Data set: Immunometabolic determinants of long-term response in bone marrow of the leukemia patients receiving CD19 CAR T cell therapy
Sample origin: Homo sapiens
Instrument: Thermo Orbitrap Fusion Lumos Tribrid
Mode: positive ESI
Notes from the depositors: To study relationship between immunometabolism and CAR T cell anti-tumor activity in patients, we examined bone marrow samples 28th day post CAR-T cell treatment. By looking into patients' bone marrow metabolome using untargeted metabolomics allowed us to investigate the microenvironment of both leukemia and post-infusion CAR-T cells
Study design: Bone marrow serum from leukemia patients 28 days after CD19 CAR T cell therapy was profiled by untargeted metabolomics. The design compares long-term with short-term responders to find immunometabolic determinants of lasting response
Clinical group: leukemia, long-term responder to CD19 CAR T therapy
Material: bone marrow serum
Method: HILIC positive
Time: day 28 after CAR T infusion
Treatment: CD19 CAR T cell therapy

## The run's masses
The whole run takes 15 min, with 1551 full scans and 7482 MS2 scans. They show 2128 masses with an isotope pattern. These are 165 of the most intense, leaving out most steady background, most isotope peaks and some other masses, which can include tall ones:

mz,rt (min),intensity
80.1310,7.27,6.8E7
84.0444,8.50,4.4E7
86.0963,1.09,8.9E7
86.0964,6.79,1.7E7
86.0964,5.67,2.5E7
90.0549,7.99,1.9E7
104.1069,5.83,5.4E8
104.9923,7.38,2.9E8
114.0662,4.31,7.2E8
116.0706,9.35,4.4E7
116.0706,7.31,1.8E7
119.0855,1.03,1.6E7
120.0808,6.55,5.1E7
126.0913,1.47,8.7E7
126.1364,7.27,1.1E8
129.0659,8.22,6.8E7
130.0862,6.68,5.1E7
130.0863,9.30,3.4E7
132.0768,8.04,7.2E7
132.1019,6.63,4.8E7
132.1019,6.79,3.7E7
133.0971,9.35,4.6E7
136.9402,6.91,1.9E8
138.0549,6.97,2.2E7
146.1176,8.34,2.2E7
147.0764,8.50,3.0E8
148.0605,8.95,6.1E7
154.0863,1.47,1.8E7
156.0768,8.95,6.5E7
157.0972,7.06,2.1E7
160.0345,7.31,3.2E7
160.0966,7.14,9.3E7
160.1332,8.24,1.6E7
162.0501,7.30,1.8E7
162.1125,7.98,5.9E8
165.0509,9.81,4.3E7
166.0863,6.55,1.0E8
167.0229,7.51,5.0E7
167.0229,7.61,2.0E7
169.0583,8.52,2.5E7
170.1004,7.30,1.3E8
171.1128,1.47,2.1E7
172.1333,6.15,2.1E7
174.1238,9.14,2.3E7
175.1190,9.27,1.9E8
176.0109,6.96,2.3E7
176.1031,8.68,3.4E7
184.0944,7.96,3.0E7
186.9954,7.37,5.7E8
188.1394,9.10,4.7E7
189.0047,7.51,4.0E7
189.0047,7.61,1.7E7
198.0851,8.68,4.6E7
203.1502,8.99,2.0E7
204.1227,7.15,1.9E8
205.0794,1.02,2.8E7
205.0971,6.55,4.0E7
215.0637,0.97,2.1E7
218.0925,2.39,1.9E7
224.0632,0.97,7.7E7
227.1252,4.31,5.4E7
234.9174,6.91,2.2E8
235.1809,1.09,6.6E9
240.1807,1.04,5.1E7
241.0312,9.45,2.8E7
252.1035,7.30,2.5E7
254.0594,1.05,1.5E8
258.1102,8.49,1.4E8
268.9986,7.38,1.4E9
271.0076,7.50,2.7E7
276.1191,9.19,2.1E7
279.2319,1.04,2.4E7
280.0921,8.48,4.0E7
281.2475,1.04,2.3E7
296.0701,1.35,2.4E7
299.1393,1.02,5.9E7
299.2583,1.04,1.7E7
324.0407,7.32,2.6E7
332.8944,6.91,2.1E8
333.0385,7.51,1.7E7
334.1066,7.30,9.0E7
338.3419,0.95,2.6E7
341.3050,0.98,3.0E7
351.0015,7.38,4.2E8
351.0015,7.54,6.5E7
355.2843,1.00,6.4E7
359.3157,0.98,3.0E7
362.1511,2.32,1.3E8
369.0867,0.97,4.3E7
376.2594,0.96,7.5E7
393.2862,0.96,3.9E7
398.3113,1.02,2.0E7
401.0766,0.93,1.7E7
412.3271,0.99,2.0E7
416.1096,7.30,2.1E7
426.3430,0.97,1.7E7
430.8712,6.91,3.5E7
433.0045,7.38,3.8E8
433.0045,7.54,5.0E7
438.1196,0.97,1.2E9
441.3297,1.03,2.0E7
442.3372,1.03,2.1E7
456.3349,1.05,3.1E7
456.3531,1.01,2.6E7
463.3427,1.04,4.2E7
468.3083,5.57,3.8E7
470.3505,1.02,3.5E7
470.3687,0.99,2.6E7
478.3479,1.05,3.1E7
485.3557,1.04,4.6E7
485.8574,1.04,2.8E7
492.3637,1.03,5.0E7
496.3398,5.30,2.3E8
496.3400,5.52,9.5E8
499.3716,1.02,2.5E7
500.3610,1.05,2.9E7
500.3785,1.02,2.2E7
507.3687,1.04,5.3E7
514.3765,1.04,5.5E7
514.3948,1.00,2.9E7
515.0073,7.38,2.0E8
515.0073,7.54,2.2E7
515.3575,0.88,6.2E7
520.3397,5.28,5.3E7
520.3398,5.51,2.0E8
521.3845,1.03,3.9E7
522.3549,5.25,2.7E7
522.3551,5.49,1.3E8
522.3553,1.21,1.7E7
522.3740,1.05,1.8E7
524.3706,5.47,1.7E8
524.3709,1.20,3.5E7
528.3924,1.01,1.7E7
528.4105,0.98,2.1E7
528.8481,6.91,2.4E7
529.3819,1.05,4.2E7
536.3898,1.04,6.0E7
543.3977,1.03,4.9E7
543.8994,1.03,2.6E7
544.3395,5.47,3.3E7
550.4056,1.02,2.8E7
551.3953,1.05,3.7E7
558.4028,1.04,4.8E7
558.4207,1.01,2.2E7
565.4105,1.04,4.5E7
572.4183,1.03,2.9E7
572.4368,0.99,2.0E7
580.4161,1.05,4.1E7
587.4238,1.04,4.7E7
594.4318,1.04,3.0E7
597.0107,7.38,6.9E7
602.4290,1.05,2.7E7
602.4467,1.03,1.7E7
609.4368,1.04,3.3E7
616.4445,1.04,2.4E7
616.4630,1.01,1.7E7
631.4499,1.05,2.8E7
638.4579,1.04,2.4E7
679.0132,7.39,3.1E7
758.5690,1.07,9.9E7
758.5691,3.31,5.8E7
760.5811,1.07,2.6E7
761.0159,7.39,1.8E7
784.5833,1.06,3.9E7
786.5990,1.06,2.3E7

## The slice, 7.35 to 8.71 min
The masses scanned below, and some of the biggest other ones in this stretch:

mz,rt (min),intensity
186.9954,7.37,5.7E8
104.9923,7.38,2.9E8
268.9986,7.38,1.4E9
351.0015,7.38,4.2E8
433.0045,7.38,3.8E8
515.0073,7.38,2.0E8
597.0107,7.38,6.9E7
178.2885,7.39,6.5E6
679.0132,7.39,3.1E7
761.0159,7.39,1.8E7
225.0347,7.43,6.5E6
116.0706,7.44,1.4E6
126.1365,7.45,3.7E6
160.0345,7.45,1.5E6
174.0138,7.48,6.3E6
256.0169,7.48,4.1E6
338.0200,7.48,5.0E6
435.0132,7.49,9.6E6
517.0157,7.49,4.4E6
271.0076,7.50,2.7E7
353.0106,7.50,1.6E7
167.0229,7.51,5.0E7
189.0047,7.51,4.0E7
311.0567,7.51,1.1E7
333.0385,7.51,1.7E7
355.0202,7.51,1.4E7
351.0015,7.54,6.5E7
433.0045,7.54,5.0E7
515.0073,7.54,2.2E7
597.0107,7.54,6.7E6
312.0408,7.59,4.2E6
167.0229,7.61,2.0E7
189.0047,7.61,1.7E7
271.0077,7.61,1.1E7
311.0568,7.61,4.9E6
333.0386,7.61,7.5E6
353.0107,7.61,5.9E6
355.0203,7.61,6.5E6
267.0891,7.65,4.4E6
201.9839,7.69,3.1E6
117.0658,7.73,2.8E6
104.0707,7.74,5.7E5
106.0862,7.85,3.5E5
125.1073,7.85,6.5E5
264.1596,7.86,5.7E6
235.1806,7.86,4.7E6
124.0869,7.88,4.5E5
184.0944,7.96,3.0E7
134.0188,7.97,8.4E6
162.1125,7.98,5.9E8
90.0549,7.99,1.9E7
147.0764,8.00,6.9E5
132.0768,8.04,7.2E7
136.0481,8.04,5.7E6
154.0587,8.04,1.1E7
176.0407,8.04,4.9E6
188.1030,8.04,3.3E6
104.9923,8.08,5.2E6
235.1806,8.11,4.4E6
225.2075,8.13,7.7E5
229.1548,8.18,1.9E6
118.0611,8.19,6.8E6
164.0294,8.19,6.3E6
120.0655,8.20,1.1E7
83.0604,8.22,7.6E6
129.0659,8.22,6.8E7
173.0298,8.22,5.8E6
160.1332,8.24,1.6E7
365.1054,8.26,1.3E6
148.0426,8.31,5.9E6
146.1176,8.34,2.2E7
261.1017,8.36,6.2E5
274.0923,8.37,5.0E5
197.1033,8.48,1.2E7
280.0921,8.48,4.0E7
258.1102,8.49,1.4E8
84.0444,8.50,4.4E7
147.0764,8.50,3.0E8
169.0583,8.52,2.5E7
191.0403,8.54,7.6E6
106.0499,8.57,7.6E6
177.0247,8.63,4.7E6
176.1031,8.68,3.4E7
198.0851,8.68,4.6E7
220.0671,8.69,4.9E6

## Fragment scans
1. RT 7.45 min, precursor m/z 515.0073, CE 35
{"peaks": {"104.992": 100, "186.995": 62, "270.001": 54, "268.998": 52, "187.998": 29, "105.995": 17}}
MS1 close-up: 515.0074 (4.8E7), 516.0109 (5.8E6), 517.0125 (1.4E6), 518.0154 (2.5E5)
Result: Reads as salt cluster ion (C12H18O12Na7+).

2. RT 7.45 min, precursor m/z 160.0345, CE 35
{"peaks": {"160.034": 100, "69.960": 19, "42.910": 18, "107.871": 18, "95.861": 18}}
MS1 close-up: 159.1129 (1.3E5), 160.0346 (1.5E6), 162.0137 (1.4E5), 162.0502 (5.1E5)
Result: Reads as inorganic or metal-containing ion.

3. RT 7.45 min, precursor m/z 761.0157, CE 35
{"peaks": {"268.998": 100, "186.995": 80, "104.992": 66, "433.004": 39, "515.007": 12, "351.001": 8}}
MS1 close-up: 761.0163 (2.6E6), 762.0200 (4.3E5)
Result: Reads as salt cluster ion (C18H27O18Na10+).

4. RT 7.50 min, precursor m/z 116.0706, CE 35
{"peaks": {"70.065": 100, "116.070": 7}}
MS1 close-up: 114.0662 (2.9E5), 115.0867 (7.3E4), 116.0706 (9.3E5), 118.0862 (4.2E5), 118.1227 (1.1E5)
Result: [M+H]+ of C5H9NO2, probably Proline, O=C(O)C1CCCN1. Likely class: Carboxylic acids and derivatives. A better scan would help confirm this.
Fragment ions: 116.070 precursor; 70.065 C4H8N+ pyrrolinium (proline/pyrrolidine immonium)
Chance of each structure for C5H9NO2 [M+H]+: Proline, O=C(O)C1CCCN1 (75%); not listed (25%)

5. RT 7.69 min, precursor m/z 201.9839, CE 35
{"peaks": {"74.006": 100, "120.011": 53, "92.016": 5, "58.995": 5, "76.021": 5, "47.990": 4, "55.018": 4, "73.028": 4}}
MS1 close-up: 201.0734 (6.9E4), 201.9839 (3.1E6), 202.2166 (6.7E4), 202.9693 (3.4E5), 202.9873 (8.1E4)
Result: C3H7NO5S2, [M+H]+: Cysteine-S-sulfate or an isomer (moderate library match). NC(CSS(=O)(=O)O)C(=O)O. Class: Organic acids and derivatives > Carboxylic acids and derivatives.
Fragment ions: 120.011 C3H6NO2S+; 92.016 C2H6NOS+; 74.006 C2H4NS+; 73.028 C3H5O2+; 55.018 C3H3O+

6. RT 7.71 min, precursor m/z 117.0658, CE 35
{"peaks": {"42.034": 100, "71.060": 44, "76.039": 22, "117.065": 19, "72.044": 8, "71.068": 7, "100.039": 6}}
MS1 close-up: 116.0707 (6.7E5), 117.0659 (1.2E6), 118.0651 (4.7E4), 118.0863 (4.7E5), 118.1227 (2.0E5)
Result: C4H9N2O2+; most likely C4H8N2O2 as [M+H]+. No structure assigned. Likely class: Carboxylic acids and derivatives.
Fragment ions: 117.065 precursor; 100.039 C4H6NO2+; 76.039 C2H6NO2+; 72.044 C3H6NO+; 71.060 C3H7N2+; 42.034 C2H4N+
Chance of each structure for C4H8N2O2 [M+H]+: 2-(1-aminoethylideneamino)acetic acid, CC(N)=NCC(=O)O (47%); not listed (53%)

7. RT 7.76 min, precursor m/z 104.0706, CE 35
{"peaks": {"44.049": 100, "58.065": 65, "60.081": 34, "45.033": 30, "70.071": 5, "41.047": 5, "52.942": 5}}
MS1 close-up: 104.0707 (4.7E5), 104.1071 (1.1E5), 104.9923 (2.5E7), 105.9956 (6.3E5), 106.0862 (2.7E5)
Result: C4H10NO2+; most likely C4H9NO2 as [M+H]+. No structure assigned.
Fragment ions: 60.081 C3H10N+; 58.065 C3H8N+; 45.033 C2H5O+; 44.049 C2H6N+
Chance of each structure for C4H9NO2 [M+H]+: 3-aminoisobutanoic acid, CC(CN)C(=O)O (11%); Methyl L-alaninate, COC(=O)C(C)N (10%); N-Methyl-alanine, CNC(C)C(=O)O (3%); not listed (76%)

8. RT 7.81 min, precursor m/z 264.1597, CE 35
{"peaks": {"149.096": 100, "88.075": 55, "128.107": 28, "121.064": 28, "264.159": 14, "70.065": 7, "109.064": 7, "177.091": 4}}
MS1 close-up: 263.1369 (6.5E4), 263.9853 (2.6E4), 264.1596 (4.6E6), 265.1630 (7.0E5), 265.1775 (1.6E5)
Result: The ion is C15H22NO3+. Likely class: Organooxygen compounds.
Fragment ions: 264.159 precursor; 149.096 C10H13O+; 128.107 C7H14NO+; 121.064 C8H9O+; 109.064 C7H9O+; 88.075 C4H10NO+; 70.065 C4H8N+

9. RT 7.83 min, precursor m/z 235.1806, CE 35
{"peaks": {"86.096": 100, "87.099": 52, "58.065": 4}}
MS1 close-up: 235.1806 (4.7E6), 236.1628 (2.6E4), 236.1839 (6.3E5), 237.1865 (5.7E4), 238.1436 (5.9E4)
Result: C14H23N2O+; most likely C14H22N2O as [M+H]+. No structure assigned. Likely class: Benzene and substituted derivatives.
Fragment ions: 86.096 C5H12N+; 58.065 C3H8N+

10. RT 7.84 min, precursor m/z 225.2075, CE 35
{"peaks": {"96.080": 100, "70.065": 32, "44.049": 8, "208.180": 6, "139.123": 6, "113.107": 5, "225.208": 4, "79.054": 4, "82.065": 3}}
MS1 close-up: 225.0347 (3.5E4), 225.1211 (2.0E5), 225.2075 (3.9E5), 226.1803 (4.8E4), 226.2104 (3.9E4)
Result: C12H25N4+; most likely C12H24N4 as [M+H]+. No structure assigned.
Fragment ions: 225.208 precursor; 208.180 C12H22N3+; 139.123 C8H15N2+; 113.107 C6H13N2+; 96.080 C6H10N+; 70.065 C4H8N+; 44.049 C2H6N+
Chance of each structure for C12H24N4 [M+H]+: CC1CC2NC(C)NC3NC(C)CC(N1)C23 (16%); 5,12-dimethyl-1,4,8,11-tetrazacyclotetradeca-4,11-diene, CC1=NCCNCCC(C)=NCCNCC1 (8%); CC1CC2NC(C)CC3NC(C)CC(N1)N32 (7%); not listed (69%)

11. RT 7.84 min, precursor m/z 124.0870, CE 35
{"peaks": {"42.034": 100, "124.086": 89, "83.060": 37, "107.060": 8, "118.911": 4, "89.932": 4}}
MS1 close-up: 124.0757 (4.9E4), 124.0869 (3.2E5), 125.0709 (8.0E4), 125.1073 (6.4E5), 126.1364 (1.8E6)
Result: The ion is C6H10N3+. May be an in-source fragment.
Fragment ions: 124.086 precursor; 107.060 C6H7N2+; 83.060 C4H7N2+; 42.034 C2H4N+

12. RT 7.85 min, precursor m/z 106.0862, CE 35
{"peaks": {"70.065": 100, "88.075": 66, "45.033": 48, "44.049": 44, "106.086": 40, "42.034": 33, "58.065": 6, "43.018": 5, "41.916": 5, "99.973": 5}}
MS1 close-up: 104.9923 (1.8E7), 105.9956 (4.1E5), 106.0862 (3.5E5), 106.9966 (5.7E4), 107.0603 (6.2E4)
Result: [M+H]+ of Diethanolamine (C4H11NO2); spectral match. OCCNCCO. Compound class: Organic nitrogen compounds / Organonitrogen compounds.
Fragment ions: 106.086 precursor; 88.075 C4H10NO+; 70.065 C4H8N+; 45.033 C2H5O+; 44.049 C2H6N+; 42.034 C2H4N+

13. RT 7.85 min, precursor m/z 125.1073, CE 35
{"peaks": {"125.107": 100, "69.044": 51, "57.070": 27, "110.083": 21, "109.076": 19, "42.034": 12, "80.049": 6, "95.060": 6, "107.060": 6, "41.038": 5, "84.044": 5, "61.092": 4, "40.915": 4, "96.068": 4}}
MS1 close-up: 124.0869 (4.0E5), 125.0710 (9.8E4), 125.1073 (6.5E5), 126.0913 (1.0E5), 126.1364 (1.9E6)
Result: The ion is C7H13N2+. Likely class: Azoles.
Fragment ions: 125.107 precursor; 109.076 C6H9N2+; 95.060 C5H7N2+; 80.049 C5H6N+; 69.044 C3H5N2+; 57.070 C4H9+; 42.034 C2H4N+; 41.038 C3H5+

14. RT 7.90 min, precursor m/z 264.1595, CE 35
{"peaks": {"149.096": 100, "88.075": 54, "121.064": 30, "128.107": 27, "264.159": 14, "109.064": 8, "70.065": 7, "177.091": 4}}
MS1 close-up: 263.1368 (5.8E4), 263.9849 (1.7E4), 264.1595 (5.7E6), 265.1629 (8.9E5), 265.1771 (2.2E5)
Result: The ion is C15H22NO3+. Likely class: Organooxygen compounds.
Fragment ions: 264.159 precursor; 149.096 C10H13O+; 128.107 C7H14NO+; 121.064 C8H9O+; 109.064 C7H9O+; 88.075 C4H10NO+; 70.065 C4H8N+

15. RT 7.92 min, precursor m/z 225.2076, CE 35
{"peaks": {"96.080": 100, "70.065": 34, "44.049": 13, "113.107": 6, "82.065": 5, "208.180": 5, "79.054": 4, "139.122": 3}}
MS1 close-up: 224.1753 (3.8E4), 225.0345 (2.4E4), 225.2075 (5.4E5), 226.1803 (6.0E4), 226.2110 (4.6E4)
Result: C12H25N4+; most likely C12H24N4 as [M+H]+. No structure assigned.
Fragment ions: 208.180 C12H22N3+; 113.107 C6H13N2+; 96.080 C6H10N+; 82.065 C5H8N+; 70.065 C4H8N+; 44.049 C2H6N+
Chance of each structure for C12H24N4 [M+H]+: CC1CC2NC(C)NC3NC(C)CC(N1)C23 (16%); 5,12-dimethyl-1,4,8,11-tetrazacyclotetradeca-4,11-diene, CC1=NCCNCCC(C)=NCCNCC1 (8%); CC1CC2NC(C)CC3NC(C)CC(N1)N32 (7%); not listed (69%)

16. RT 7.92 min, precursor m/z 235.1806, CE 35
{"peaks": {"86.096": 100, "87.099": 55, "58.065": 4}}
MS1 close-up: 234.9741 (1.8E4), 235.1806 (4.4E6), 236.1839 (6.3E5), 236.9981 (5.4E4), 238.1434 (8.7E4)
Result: C14H23N2O+; most likely C14H22N2O as [M+H]+. No structure assigned. Likely class: Benzene and substituted derivatives.
Fragment ions: 86.096 C5H12N+; 58.065 C3H8N+

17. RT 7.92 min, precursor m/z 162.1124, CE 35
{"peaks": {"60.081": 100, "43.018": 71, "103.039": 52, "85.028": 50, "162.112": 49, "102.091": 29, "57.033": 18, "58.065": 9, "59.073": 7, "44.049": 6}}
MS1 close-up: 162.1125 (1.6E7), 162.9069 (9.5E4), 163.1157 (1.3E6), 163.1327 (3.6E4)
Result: The ion is C7H16NO3+. Likely class: Organonitrogen compounds.
Fragment ions: 162.112 precursor; 103.039 C4H7O3+; 102.091 C5H12NO+; 85.028 C4H5O2+; 60.081 C3H10N+; 58.065 C3H8N+; 57.033 C3H5O+; 44.049 C2H6N+; 43.018 C2H3O+

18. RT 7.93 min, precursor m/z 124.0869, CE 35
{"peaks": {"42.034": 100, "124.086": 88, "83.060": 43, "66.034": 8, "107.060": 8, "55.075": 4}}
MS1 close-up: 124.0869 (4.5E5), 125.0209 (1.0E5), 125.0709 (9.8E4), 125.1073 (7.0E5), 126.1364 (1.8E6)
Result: The ion is C6H10N3+. May be an in-source fragment.
Fragment ions: 124.086 precursor; 107.060 C6H7N2+; 83.060 C4H7N2+; 66.034 C4H4N+; 42.034 C2H4N+

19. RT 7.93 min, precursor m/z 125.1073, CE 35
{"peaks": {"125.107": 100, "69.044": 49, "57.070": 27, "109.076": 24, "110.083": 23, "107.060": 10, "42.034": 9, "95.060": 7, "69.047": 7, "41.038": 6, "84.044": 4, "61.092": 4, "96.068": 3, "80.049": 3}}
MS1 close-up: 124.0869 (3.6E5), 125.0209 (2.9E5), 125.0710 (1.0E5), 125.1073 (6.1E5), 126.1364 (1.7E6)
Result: The ion is C7H13N2+. Likely class: Azoles.
Fragment ions: 125.107 precursor; 109.076 C6H9N2+; 95.060 C5H7N2+; 80.049 C5H6N+; 69.044 C3H5N2+; 57.070 C4H9+; 42.034 C2H4N+; 41.038 C3H5+

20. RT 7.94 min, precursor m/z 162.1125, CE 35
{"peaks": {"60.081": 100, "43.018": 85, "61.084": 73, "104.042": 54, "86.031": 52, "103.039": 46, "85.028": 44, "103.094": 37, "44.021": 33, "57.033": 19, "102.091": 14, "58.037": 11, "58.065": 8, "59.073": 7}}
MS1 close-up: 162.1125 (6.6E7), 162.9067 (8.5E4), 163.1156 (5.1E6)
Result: The ion is C7H16NO3+. Likely class: Organonitrogen compounds.
Fragment ions: 103.039 C4H7O3+; 102.091 C5H12NO+; 85.028 C4H5O2+; 60.081 C3H10N+; 58.065 C3H8N+; 57.033 C3H5O+; 43.018 C2H3O+

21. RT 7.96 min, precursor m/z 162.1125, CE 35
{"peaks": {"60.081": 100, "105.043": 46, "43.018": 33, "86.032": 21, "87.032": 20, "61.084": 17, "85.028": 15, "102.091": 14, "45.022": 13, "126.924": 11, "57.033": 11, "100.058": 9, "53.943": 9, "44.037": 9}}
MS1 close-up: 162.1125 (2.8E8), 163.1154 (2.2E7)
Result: The ion is C7H16NO3+. Likely class: Organonitrogen compounds.
Fragment ions: 102.091 C5H12NO+; 85.028 C4H5O2+; 60.081 C3H10N+; 57.033 C3H5O+; 43.018 C2H3O+

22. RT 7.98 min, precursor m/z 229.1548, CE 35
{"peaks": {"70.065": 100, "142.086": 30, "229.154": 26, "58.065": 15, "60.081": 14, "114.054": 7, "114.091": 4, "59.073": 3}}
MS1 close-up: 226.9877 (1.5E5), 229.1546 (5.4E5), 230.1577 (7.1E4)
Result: The ion is C11H21N2O3+. Likely class: Carboxylic acids and derivatives.
Fragment ions: 229.154 precursor; 142.086 C7H12NO2+; 114.054 C5H8NO2+; 70.065 C4H8N+; 60.081 C3H10N+; 58.065 C3H8N+

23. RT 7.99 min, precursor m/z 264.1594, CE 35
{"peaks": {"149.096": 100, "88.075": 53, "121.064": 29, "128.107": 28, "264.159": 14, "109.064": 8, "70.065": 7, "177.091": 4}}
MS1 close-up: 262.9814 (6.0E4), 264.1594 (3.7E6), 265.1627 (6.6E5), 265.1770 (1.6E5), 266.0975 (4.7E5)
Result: The ion is C15H22NO3+. Likely class: Organooxygen compounds.
Fragment ions: 264.159 precursor; 149.096 C10H13O+; 128.107 C7H14NO+; 121.064 C8H9O+; 109.064 C7H9O+; 88.075 C4H10NO+; 70.065 C4H8N+

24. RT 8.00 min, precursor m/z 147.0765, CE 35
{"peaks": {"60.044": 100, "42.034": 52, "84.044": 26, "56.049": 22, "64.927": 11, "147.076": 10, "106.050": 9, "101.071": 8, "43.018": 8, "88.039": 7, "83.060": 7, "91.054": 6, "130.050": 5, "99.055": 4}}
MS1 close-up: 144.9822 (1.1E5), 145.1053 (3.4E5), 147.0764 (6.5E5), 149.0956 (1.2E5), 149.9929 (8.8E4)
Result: C5H11N2O3+; most likely C5H10N2O3 as [M+H]+. No structure assigned. Likely class: Carboxylic acids and derivatives.
Fragment ions: 147.076 precursor; 130.050 C5H8NO3+; 106.050 C3H8NO3+; 101.071 C4H9N2O+; 99.055 C4H7N2O+; 88.039 C3H6NO2+; 84.044 C4H6NO+; 83.060 C4H7N2+; 60.044 C2H6NO+; 56.049 C3H6N+; 43.018 C2H3O+; 42.034 C2H4N+
Chance of each structure for C5H10N2O3 [M+H]+: 2-(1-aminoethylideneamino)-3-hydroxypropanoic acid, CC(N)=NC(CO)C(=O)O (31%); ethanimidoyl 2-amino-2-hydroxypropanoate, CC(=N)OC(=O)C(C)(N)O (5%); CC(=N)OCC(N)C(=O)O (in silico) (4%); not listed (60%)

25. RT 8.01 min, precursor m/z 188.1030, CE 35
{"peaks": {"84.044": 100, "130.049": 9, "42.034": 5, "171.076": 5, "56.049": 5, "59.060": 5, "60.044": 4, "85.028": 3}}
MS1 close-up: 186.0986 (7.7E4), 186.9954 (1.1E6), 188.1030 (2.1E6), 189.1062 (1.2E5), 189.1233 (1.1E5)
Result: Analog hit: NIO | CC(N)=NCCCC(N)C(=O)O | [M+H]+ | delta +13.9793 | +O -H2. Likely C7H13N3O3, observed as [M+H]+. Suggests CH2 oxidized to a carbonyl. The formula is firmer than the structure.
Fragment ions: 171.076 C7H11N2O3+; 130.049 C5H8NO3+; 85.028 C4H5O2+; 84.044 C4H6NO+; 59.060 C2H7N2+; 42.034 C2H4N+

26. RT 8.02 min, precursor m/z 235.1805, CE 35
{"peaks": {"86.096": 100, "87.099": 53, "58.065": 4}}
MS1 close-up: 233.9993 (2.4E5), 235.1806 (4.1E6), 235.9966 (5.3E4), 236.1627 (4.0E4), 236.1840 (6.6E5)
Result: C14H23N2O+; most likely C14H22N2O as [M+H]+. No structure assigned. Likely class: Benzene and substituted derivatives.
Fragment ions: 86.096 C5H12N+; 58.065 C3H8N+

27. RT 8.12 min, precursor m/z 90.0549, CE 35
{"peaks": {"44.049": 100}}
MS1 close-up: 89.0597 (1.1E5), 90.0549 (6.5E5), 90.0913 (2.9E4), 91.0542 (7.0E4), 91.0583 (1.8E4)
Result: The ion is C3H8NO2+. May be an in-source fragment.
Fragment ions: 44.049 C2H6N+

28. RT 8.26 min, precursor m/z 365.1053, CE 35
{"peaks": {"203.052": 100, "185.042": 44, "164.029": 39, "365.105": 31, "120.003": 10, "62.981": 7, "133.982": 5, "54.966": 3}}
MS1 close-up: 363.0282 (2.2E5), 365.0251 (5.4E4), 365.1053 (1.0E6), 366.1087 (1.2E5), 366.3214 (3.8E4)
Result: Tentative composition C12H22NaO11+.
Fragment ions: 365.105 precursor; 203.052 C6H12NaO6+; 185.042 C6H10NaO5+

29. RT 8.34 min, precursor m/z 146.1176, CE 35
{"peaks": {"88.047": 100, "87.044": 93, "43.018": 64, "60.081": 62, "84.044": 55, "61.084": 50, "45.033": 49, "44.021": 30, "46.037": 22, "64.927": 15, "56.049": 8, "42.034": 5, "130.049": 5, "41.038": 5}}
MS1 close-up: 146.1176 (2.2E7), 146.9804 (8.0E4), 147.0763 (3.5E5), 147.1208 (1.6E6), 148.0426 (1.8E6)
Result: C7H16NO2+; most likely C7H16NO2 as [M]+. No structure assigned.
Fragment ions: 87.044 C4H7O2+; 84.044 C4H6NO+; 60.081 C3H10N+; 56.049 C3H6N+; 45.033 C2H5O+; 43.018 C2H3O+; 42.034 C2H4N+; 41.038 C3H5+
Chance of each structure for C7H16NO2 [M]+: Acetylcholine, CC(=O)OCC[N+](C)(C)C (32%); Deoxycarnitine, C[N+](C)(C)CCCC(=O)O (11%); 1-acetyloxyethyl(trimethyl)azanium, CC(=O)OC(C)[N+](C)(C)C (4%); not listed (53%)

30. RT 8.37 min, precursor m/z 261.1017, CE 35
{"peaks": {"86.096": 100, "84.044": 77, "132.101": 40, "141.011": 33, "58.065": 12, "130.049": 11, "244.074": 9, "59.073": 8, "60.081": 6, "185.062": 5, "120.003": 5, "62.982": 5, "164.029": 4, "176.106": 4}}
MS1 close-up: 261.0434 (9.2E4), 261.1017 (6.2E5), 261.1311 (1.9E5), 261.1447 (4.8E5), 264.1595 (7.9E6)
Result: The ion is C9H17N4O3S+. This ion alone may not settle the call.
Fragment ions: 244.074 C9H14N3O3S+; 141.011 C5H5N2OS+; 132.101 C6H14NO2+; 130.049 C5H8NO3+; 86.096 C5H12N+; 84.044 C4H6NO+; 60.081 C3H10N+; 58.065 C3H8N+

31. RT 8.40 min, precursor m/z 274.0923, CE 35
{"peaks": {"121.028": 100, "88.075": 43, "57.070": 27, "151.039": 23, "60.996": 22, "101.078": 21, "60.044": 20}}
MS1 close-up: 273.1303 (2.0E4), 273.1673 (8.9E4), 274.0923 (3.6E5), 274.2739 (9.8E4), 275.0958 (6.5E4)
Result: Tentative composition C11H16NO7+. Likely class: Carboxylic acids and derivatives.
Fragment ions: 151.039 C8H7O3+; 121.028 C7H5O2+; 88.075 C4H10NO+; 60.044 C2H6NO+; 57.070 C4H9+
Chance of each structure for C11H17NO8 [M+H-H2O]+: 5-N-Acetyl-2-deoxy-2,3-didehydro-neuraminic acid, CC(=O)NC1C(O)C=C(C(=O)O)OC1C(O)C(O)CO (50%); not listed (50%)

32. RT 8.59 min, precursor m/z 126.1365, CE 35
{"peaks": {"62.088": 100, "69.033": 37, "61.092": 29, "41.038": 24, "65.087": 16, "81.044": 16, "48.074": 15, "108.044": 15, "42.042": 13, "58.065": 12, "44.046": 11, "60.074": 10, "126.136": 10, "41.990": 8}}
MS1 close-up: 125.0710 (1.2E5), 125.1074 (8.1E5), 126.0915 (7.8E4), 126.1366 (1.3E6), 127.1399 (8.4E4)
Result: Not annotated.

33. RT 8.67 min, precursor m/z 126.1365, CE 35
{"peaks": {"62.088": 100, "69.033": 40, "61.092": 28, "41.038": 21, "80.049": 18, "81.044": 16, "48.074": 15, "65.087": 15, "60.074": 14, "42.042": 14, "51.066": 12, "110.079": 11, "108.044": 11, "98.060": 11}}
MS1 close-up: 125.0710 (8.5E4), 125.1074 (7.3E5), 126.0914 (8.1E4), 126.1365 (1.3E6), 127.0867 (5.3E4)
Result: Unassigned.

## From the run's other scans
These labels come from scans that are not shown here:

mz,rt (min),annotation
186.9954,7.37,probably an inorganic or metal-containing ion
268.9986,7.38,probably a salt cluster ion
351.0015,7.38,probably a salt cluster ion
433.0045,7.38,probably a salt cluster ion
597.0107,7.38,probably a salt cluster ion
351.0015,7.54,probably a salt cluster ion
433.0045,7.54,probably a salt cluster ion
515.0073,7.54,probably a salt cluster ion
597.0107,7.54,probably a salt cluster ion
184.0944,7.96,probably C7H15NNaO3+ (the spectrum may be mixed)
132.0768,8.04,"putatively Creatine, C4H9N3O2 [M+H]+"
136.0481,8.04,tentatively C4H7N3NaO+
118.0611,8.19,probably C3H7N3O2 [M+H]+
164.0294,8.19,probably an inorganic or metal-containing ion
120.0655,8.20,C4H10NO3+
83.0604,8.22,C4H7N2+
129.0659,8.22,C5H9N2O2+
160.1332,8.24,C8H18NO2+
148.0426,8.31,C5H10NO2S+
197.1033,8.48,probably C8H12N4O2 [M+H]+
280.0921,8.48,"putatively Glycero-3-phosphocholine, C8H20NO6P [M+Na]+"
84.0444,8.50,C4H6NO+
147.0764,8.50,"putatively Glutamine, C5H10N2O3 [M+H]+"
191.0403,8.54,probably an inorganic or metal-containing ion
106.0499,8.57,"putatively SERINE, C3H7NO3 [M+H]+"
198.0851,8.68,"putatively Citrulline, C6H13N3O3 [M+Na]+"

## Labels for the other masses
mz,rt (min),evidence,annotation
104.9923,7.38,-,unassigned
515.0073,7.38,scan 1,probably a salt cluster ion
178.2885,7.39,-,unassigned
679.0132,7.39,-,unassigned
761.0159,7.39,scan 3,probably a salt cluster ion
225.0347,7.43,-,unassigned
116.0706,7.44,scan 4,"likely Proline, C5H9NO2 [M+H]+"
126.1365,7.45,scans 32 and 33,unassigned
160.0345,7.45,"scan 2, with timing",probably [M+2Na-H]+ of the molecule that gives 116.0706 (likely Proline)
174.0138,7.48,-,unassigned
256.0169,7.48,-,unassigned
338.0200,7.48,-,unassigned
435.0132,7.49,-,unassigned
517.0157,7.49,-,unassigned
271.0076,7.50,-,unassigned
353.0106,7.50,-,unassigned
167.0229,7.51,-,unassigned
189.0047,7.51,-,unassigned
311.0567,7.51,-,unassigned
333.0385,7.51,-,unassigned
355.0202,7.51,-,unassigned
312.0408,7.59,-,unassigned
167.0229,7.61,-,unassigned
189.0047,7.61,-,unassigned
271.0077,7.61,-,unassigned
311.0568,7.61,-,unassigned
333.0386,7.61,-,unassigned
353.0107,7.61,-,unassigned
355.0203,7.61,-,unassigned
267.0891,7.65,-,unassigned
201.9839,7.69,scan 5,"tentatively Cysteine-S-sulfate or an isomer, C3H7NO5S2 [M+H]+"
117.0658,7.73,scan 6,probably C4H8N2O2 [M+H]+
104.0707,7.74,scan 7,probably C4H9NO2 [M+H]+
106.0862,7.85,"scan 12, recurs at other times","putatively Diethanolamine, C4H11NO2 [M+H]+, usually a lab contaminant (perhaps background, or a peak's tail)"
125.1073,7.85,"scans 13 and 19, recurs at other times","C7H13N2+ (perhaps background, or a peak's tail)"
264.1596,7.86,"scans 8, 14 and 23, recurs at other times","C15H22NO3+ (perhaps background, or a peak's tail)"
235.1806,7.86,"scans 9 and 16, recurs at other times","probably C14H22N2O [M+H]+ (perhaps background, or a peak's tail)"
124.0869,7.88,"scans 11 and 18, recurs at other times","C6H10N3+ (perhaps background, or a peak's tail)"
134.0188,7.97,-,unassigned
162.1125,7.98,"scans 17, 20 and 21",C7H16NO3+
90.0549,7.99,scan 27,C3H8NO2+
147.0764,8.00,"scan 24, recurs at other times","probably C5H10N2O3 [M+H]+ (perhaps background, or a peak's tail)"
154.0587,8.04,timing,probably [M+Na]+ of the molecule that gives 132.0768 (putatively Creatine)
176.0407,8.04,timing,probably [M+2Na-H]+ of the molecule that gives 132.0768 (putatively Creatine)
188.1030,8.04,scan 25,probably C7H13N3O3 [M+H]+
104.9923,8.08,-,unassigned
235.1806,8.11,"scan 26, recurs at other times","probably C14H22N2O [M+H]+ (perhaps background, or a peak's tail)"
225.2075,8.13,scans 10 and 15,probably C12H24N4 [M+H]+
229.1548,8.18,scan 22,C11H21N2O3+
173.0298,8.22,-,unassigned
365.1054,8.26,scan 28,tentatively C12H22NaO11+
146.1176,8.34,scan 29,probably C7H16NO2 [M]+
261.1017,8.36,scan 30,probably C9H17N4O3S+
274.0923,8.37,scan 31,tentatively C11H16NO7+
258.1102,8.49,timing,probably [M+H]+ of the molecule that gives 280.0921 (putatively Glycero-3-phosphocholine)
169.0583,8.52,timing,probably [M+Na]+ of the molecule that gives 147.0764 (putatively Glutamine)
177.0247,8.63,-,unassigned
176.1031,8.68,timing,probably [M+H]+ of the molecule that gives 198.0851 (putatively Citrulline)
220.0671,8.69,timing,probably [M+2Na-H]+ of the molecule that gives 198.0851 (putatively Citrulline)

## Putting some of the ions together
- At 7.44 min, 2 masses probably come from one molecule, likely Proline (C5H9NO2): 116.0706 [M+H]+ and 160.0345 [M+2Na-H]+.
- At 8.04 min, 3 masses probably come from one molecule, putatively Creatine (C4H9N3O2): 132.0768 [M+H]+, 154.0587 [M+Na]+ and 176.0407 [M+2Na-H]+.
- At 8.48 min, 2 masses probably come from one molecule, putatively Glycero-3-phosphocholine (C8H20NO6P): 280.0921 [M+Na]+ and 258.1102 [M+H]+.
- At 8.50 min, 2 masses probably come from one molecule, putatively Glutamine (C5H10N2O3): 147.0764 [M+H]+ and 169.0583 [M+Na]+.
- At 8.68 min, 3 masses probably come from one molecule, putatively Citrulline (C6H13N3O3): 198.0851 [M+Na]+, 176.1031 [M+H]+ and 220.0671 [M+2Na-H]+.